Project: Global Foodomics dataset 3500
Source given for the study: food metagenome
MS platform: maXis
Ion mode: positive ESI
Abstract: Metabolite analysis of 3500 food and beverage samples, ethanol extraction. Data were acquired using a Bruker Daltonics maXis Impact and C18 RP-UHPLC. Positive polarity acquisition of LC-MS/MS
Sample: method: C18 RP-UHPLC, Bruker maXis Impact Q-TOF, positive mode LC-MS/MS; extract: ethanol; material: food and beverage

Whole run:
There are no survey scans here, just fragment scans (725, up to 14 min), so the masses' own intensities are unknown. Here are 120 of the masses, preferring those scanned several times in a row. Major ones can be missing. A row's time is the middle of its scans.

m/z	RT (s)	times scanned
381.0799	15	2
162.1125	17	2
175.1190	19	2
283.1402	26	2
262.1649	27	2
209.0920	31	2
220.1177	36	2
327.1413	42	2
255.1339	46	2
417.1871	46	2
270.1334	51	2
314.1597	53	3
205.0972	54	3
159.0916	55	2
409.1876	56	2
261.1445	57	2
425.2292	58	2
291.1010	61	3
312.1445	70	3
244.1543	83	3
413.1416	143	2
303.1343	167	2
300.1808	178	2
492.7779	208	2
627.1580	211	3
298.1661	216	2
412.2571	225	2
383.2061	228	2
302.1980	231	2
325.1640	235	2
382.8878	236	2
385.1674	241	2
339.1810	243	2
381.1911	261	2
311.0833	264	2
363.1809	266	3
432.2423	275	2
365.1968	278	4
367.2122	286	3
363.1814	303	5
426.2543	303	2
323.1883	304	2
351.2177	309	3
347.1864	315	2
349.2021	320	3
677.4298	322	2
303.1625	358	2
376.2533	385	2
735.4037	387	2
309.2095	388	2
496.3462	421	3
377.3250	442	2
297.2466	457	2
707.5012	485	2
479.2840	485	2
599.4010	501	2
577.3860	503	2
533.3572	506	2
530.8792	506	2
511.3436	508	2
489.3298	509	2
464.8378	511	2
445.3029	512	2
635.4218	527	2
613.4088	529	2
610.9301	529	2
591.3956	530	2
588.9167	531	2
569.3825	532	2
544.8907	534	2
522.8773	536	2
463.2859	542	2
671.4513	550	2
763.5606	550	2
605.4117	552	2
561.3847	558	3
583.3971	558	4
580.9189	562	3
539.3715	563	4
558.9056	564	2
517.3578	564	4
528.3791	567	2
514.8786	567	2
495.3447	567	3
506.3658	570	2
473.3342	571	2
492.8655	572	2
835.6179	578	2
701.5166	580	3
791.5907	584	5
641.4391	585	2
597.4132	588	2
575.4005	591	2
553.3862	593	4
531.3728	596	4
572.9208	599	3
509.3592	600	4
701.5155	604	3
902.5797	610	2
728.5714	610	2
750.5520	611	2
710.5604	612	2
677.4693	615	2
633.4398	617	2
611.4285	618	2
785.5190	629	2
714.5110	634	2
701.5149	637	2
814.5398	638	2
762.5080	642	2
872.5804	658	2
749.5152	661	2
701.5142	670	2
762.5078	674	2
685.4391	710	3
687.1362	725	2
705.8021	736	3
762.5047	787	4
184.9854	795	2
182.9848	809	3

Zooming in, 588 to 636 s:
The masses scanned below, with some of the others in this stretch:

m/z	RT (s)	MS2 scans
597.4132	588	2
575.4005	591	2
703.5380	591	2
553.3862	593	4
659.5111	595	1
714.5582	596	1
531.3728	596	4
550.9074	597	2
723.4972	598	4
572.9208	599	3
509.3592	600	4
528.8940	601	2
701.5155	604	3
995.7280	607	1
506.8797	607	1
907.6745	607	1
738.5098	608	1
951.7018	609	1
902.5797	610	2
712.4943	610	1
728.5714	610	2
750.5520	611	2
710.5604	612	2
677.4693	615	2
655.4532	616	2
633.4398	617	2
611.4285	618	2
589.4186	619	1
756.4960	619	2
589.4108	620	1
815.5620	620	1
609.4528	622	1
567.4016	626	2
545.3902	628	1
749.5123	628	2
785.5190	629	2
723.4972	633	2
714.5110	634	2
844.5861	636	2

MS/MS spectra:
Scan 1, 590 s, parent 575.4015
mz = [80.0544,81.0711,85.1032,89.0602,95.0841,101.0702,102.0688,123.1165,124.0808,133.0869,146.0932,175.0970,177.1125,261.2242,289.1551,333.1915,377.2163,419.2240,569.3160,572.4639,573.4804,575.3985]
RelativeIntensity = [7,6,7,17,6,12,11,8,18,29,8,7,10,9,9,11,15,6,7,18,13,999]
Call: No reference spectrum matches. Formula: undetermined. By mass alone: 123.1165 C9H15+, 101.0702 C4H9N2O+, 89.0602 C4H9O2+.

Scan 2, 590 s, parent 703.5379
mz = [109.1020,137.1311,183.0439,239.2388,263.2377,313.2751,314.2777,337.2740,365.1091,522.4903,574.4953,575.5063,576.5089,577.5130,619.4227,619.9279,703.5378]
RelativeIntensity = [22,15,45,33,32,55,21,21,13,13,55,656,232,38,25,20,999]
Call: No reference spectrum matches. Formula candidates: C38H76N2O7P+, score 0.40.

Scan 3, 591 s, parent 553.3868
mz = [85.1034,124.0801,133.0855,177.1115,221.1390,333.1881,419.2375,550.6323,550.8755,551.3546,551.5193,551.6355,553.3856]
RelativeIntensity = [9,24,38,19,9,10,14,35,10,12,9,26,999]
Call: Ion formula probably C33H54NaO5+. Another ion of the same compound would help confirm this.

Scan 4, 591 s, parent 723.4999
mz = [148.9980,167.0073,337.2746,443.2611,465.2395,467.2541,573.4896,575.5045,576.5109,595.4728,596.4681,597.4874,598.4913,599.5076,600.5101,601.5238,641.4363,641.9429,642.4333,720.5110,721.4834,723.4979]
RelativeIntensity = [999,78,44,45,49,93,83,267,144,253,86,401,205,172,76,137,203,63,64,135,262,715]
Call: Ion formula probably C41H72O8P+. This scan alone may not settle the call.

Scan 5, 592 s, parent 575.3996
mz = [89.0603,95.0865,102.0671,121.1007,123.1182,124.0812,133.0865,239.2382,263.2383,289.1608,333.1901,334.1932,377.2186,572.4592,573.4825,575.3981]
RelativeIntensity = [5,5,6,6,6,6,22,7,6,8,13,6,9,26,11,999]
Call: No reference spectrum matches. Formula: undetermined. By mass alone: 133.0865 C6H13O3+, 121.1007 C9H13+, 89.0603 C4H9O2+.

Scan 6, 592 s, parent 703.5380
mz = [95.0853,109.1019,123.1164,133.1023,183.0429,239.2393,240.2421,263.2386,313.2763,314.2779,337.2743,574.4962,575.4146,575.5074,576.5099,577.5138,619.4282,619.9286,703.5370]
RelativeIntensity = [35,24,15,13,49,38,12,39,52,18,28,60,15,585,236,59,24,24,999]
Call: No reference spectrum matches. Formula: undetermined. Losses from the precursor: C5H7NO3 to 574.4962. By mass alone: 95.0853 C7H11+.

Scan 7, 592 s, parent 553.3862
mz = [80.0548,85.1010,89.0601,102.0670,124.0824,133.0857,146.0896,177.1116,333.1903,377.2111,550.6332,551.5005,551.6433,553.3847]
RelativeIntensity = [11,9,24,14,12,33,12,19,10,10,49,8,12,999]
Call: Ion formula probably C33H54NaO5+. Another ion of the same compound would help confirm this.

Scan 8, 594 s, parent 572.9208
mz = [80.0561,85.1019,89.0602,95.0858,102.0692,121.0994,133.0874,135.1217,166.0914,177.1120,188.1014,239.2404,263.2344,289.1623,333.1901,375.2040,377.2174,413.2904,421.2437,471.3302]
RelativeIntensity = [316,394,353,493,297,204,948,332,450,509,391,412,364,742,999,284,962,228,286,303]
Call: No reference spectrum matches. Formula: undetermined. By mass alone: 95.0858 C7H11+, 89.0602 C4H9O2+, 85.1019 C6H13+.

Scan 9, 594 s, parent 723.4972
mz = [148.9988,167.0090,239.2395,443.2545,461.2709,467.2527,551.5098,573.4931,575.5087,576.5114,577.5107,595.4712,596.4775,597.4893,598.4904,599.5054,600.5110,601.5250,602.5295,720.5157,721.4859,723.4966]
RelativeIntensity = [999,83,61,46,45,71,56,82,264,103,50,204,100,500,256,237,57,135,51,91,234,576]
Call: [M+Na]+ of C39H73O8P; a weak lead is CCCCCC=CCC=CCCCCCCCC(=O)OCC(COP(=O)(O)OCC)OC(=O)CCCCCCCCCCCCCCC or something close to it. Estimated probability 0.51. Class: Glycerophospholipids. Another ion of the same compound would help confirm this.
Peaks: 467.2527: C23H41NaO6P+; 598.4904: C37H67NaO4+•; 723.4966: C39H73NaO8P+ (precursor)

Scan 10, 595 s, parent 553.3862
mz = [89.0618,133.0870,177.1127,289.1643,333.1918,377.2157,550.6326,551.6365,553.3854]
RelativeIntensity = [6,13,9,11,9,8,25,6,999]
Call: Composition C33H54NaO5+; not identified further. Another ion of the same compound would help confirm this.

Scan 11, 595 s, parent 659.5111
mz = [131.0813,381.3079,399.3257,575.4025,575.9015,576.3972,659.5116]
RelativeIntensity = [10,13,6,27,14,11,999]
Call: Ion formula probably C36H72N2O6P+. This scan alone may not settle the call.

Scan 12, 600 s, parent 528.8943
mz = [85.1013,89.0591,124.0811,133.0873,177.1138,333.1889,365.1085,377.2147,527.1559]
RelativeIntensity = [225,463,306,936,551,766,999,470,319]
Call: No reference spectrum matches. Formula: undetermined. By mass alone: 89.0591 C4H9O2+, 85.1013 C6H13+.

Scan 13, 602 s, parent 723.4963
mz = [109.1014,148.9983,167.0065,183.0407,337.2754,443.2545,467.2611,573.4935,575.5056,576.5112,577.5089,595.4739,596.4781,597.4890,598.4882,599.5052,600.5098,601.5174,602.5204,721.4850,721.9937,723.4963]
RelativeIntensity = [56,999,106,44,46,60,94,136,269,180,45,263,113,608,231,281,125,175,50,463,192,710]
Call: Composition C39H73NaO8P+; not identified further. Another ion of the same compound would help confirm this.

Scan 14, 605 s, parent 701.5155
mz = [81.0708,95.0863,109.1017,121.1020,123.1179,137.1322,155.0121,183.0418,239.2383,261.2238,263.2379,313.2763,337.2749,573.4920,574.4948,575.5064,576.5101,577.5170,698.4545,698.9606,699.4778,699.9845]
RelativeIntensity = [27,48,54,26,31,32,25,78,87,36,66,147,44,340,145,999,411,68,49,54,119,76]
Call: Ion formula probably C39H74O8P+. This scan alone may not settle the call.

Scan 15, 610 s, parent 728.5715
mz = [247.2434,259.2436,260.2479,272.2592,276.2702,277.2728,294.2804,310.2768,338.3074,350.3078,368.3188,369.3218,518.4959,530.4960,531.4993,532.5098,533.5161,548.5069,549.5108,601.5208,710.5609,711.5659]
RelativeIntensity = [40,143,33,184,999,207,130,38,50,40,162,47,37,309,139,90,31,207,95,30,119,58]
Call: Ion formula probably C41H78NO9+. This scan alone may not settle the call.

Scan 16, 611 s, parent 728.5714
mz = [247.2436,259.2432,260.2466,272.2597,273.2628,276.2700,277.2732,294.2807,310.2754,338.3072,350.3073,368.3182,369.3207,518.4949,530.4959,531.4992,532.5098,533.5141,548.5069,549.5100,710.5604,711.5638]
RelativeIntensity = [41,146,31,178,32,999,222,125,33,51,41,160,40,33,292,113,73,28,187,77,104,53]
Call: Ion formula probably C41H78NO9+. This scan alone may not settle the call.

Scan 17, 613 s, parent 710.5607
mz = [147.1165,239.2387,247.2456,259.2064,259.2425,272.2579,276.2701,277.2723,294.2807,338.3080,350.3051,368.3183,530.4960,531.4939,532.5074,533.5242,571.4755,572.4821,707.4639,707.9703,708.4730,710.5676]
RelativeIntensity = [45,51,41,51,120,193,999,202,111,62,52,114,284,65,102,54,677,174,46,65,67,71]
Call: Composition C41H76NO8+; not identified further.

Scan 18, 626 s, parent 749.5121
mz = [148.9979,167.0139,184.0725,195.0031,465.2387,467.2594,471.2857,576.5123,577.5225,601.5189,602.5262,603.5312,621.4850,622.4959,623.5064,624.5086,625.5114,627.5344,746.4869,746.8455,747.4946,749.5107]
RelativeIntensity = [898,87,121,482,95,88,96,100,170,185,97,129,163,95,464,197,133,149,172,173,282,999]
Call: C41H75NaO8P+; most likely C41H75O8P as [M+Na]+. No structure assigned. Estimated probability 0.77.
Peaks: 148.9979: C2H7NaO4P+; 195.0031: C3H9NaO6P+; 465.2387: C23H39NaO6P+; 576.5123: C37H68O4+•; 603.5312: C37H72NaO4+ (C4H3O4P lost); 627.5344: C39H72NaO4+ (C2H3O4P lost); 749.5107: C41H75NaO8P+ (precursor)

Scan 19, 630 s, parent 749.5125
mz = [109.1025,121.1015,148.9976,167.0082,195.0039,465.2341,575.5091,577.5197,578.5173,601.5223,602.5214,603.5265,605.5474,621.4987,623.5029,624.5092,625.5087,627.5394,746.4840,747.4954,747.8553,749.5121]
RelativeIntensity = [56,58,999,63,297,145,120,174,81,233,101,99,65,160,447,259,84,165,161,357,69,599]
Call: C41H75NaO8P+; most likely C41H75O8P as [M+Na]+. No structure assigned. Estimated probability 0.78.
Peaks: 121.1015: C9H13+; 148.9976: C2H7NaO4P+; 167.0082: C2H9NaO5P+; 577.5197: C37H69O4+ (C4H6NaO4P lost); 749.5121: C41H75NaO8P+ (precursor)

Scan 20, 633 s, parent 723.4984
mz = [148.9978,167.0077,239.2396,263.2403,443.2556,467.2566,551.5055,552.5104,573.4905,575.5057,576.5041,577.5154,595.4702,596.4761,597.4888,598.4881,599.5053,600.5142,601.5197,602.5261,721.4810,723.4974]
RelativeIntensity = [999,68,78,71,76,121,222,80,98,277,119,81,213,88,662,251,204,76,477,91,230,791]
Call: C41H72O8P+; most likely C41H71O8P as [M+H]+. No structure assigned. This scan alone may not settle the call. Estimated probability 0.83.
Peaks: 443.2556: C23H40O6P+; 467.2566: C25H40O6P+; 551.5055: C35H67O4+ (C6H5O4P lost); 575.5057: C37H67O4+ (C4H5O4P lost); 597.4888: C39H65O4+ (C2H7O4P lost); 599.5053: C39H67O4+ (C2H5O4P lost); 601.5197: C39H69O4+ (C2H3O4P lost); 723.4974: C41H72O8P+ (precursor)
Possible structures for C41H71O8P [M+H]+ (probability): CCC=CCC=CCC=CCCCCCCCC(=O)OC(COC(=O)CCCCCCCC=CCC=CCCCCC)COP(=O)(O)OCC 0.26; other 0.74

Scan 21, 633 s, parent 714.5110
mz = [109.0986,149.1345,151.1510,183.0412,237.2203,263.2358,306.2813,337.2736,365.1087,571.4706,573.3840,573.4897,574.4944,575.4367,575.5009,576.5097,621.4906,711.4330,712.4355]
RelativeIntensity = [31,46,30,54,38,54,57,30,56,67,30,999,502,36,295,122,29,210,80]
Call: Lipid: PE 34:3 (C39H72NO8P, [M+H]+). Sum composition; the individual chains are not resolved.
Peaks: 183.0412: C5H12O5P+; 263.2358: C18H31O+; 571.4706: C37H63O4+; 573.4897: C37H65O4+ (C2H8NO4P lost); 574.4944: C33H69NO4P+ (C6H4O4 lost); 575.5009: C37H67O4+ (C2H6NO4P lost)

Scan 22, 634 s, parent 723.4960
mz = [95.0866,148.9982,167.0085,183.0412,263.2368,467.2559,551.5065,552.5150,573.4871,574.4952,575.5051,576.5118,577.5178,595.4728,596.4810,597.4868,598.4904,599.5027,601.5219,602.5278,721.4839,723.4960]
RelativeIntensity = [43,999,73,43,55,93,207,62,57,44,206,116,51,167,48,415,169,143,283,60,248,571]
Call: C39H73NaO8P+; most likely C39H73O8P as [M+Na]+. No structure assigned. This scan alone may not settle the call. Estimated probability 0.70.
Peaks: 148.9982: C2H7NaO4P+; 167.0085: C2H9NaO5P+; 263.2368: C18H31O+; 575.5051: C37H67O4+ (C2H6NaO4P lost); 576.5118: C37H68O4+•; 599.5027: C37H68NaO4+ (C2H5O4P lost); 723.4960: C39H73NaO8P+ (precursor)
Possible structures for C39H73O8P [M+Na]+ (probability): 1-palmitoyl-2-linoleoyl-glycero-3-phosphoethanol, CCCCCC=CCC=CCCCCCCCC(=O)OC(COC(=O)CCCCCCCCCCCCCCC)COP(=O)(O)OCC 0.12; CCCCC=CCC=CCCCCCCCC(=O)OC(COC(=O)CCCCCCCCCCCCCCCC)COP(=O)(O)OCC 0.08; CCCCCC=CCC=CCCCCCCCC(=O)OC(COC(=O)C(C)CCCCCCCCCCCCC)COP(=O)(O)OCC 0.07; CCCC=CCC=CCCCCCCCC(=O)OC(COC(=O)CCCCCCCCCCCCCCCCC)COP(=O)(O)OCC 0.06; other 0.67

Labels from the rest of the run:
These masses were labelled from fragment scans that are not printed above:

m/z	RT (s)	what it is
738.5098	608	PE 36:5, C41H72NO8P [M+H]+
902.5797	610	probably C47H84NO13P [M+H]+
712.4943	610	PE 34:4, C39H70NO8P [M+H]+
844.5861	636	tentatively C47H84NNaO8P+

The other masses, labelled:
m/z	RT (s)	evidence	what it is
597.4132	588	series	probably an ethoxylated polymer, one of a series with steps of C2H4O
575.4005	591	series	probably an ethoxylated polymer, one of a series with steps of C2H4O
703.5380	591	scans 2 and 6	unknown
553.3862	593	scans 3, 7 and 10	tentatively C33H54NaO5+, in a PEG-type series, so probably a contaminant
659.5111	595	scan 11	tentatively C36H72N2O6P+
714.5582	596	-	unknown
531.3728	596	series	probably an ethoxylated polymer, one of a series with steps of C2H4O
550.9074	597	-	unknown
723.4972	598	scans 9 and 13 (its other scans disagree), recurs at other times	tentatively CCCCCC=CCC=CCCCCCCCC(=O)OCC(COP(=O)(O)OCC)OC(=O)CCCCCCCCCCCCCCC or an isomer, C39H73O8P [M+Na]+ (perhaps background, or a peak's tail)
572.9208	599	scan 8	unknown
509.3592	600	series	probably an ethoxylated polymer, one of a series with steps of C2H4O
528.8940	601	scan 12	unknown
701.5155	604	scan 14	tentatively C39H74O8P+
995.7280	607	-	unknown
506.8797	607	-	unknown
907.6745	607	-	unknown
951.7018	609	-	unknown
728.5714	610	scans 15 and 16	tentatively C41H78NO9+
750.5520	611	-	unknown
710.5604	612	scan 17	probably C41H76NO8+
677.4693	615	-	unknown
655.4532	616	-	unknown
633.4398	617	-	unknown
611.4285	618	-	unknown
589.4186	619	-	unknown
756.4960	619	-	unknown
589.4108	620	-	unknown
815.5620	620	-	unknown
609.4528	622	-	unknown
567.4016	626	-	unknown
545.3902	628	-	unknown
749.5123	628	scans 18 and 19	probably C41H75O8P [M+Na]+
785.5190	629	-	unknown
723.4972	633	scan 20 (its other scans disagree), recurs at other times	probably C41H71O8P [M+H]+ (perhaps background, or a peak's tail)
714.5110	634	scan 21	PE 34:3, C39H72NO8P [M+H]+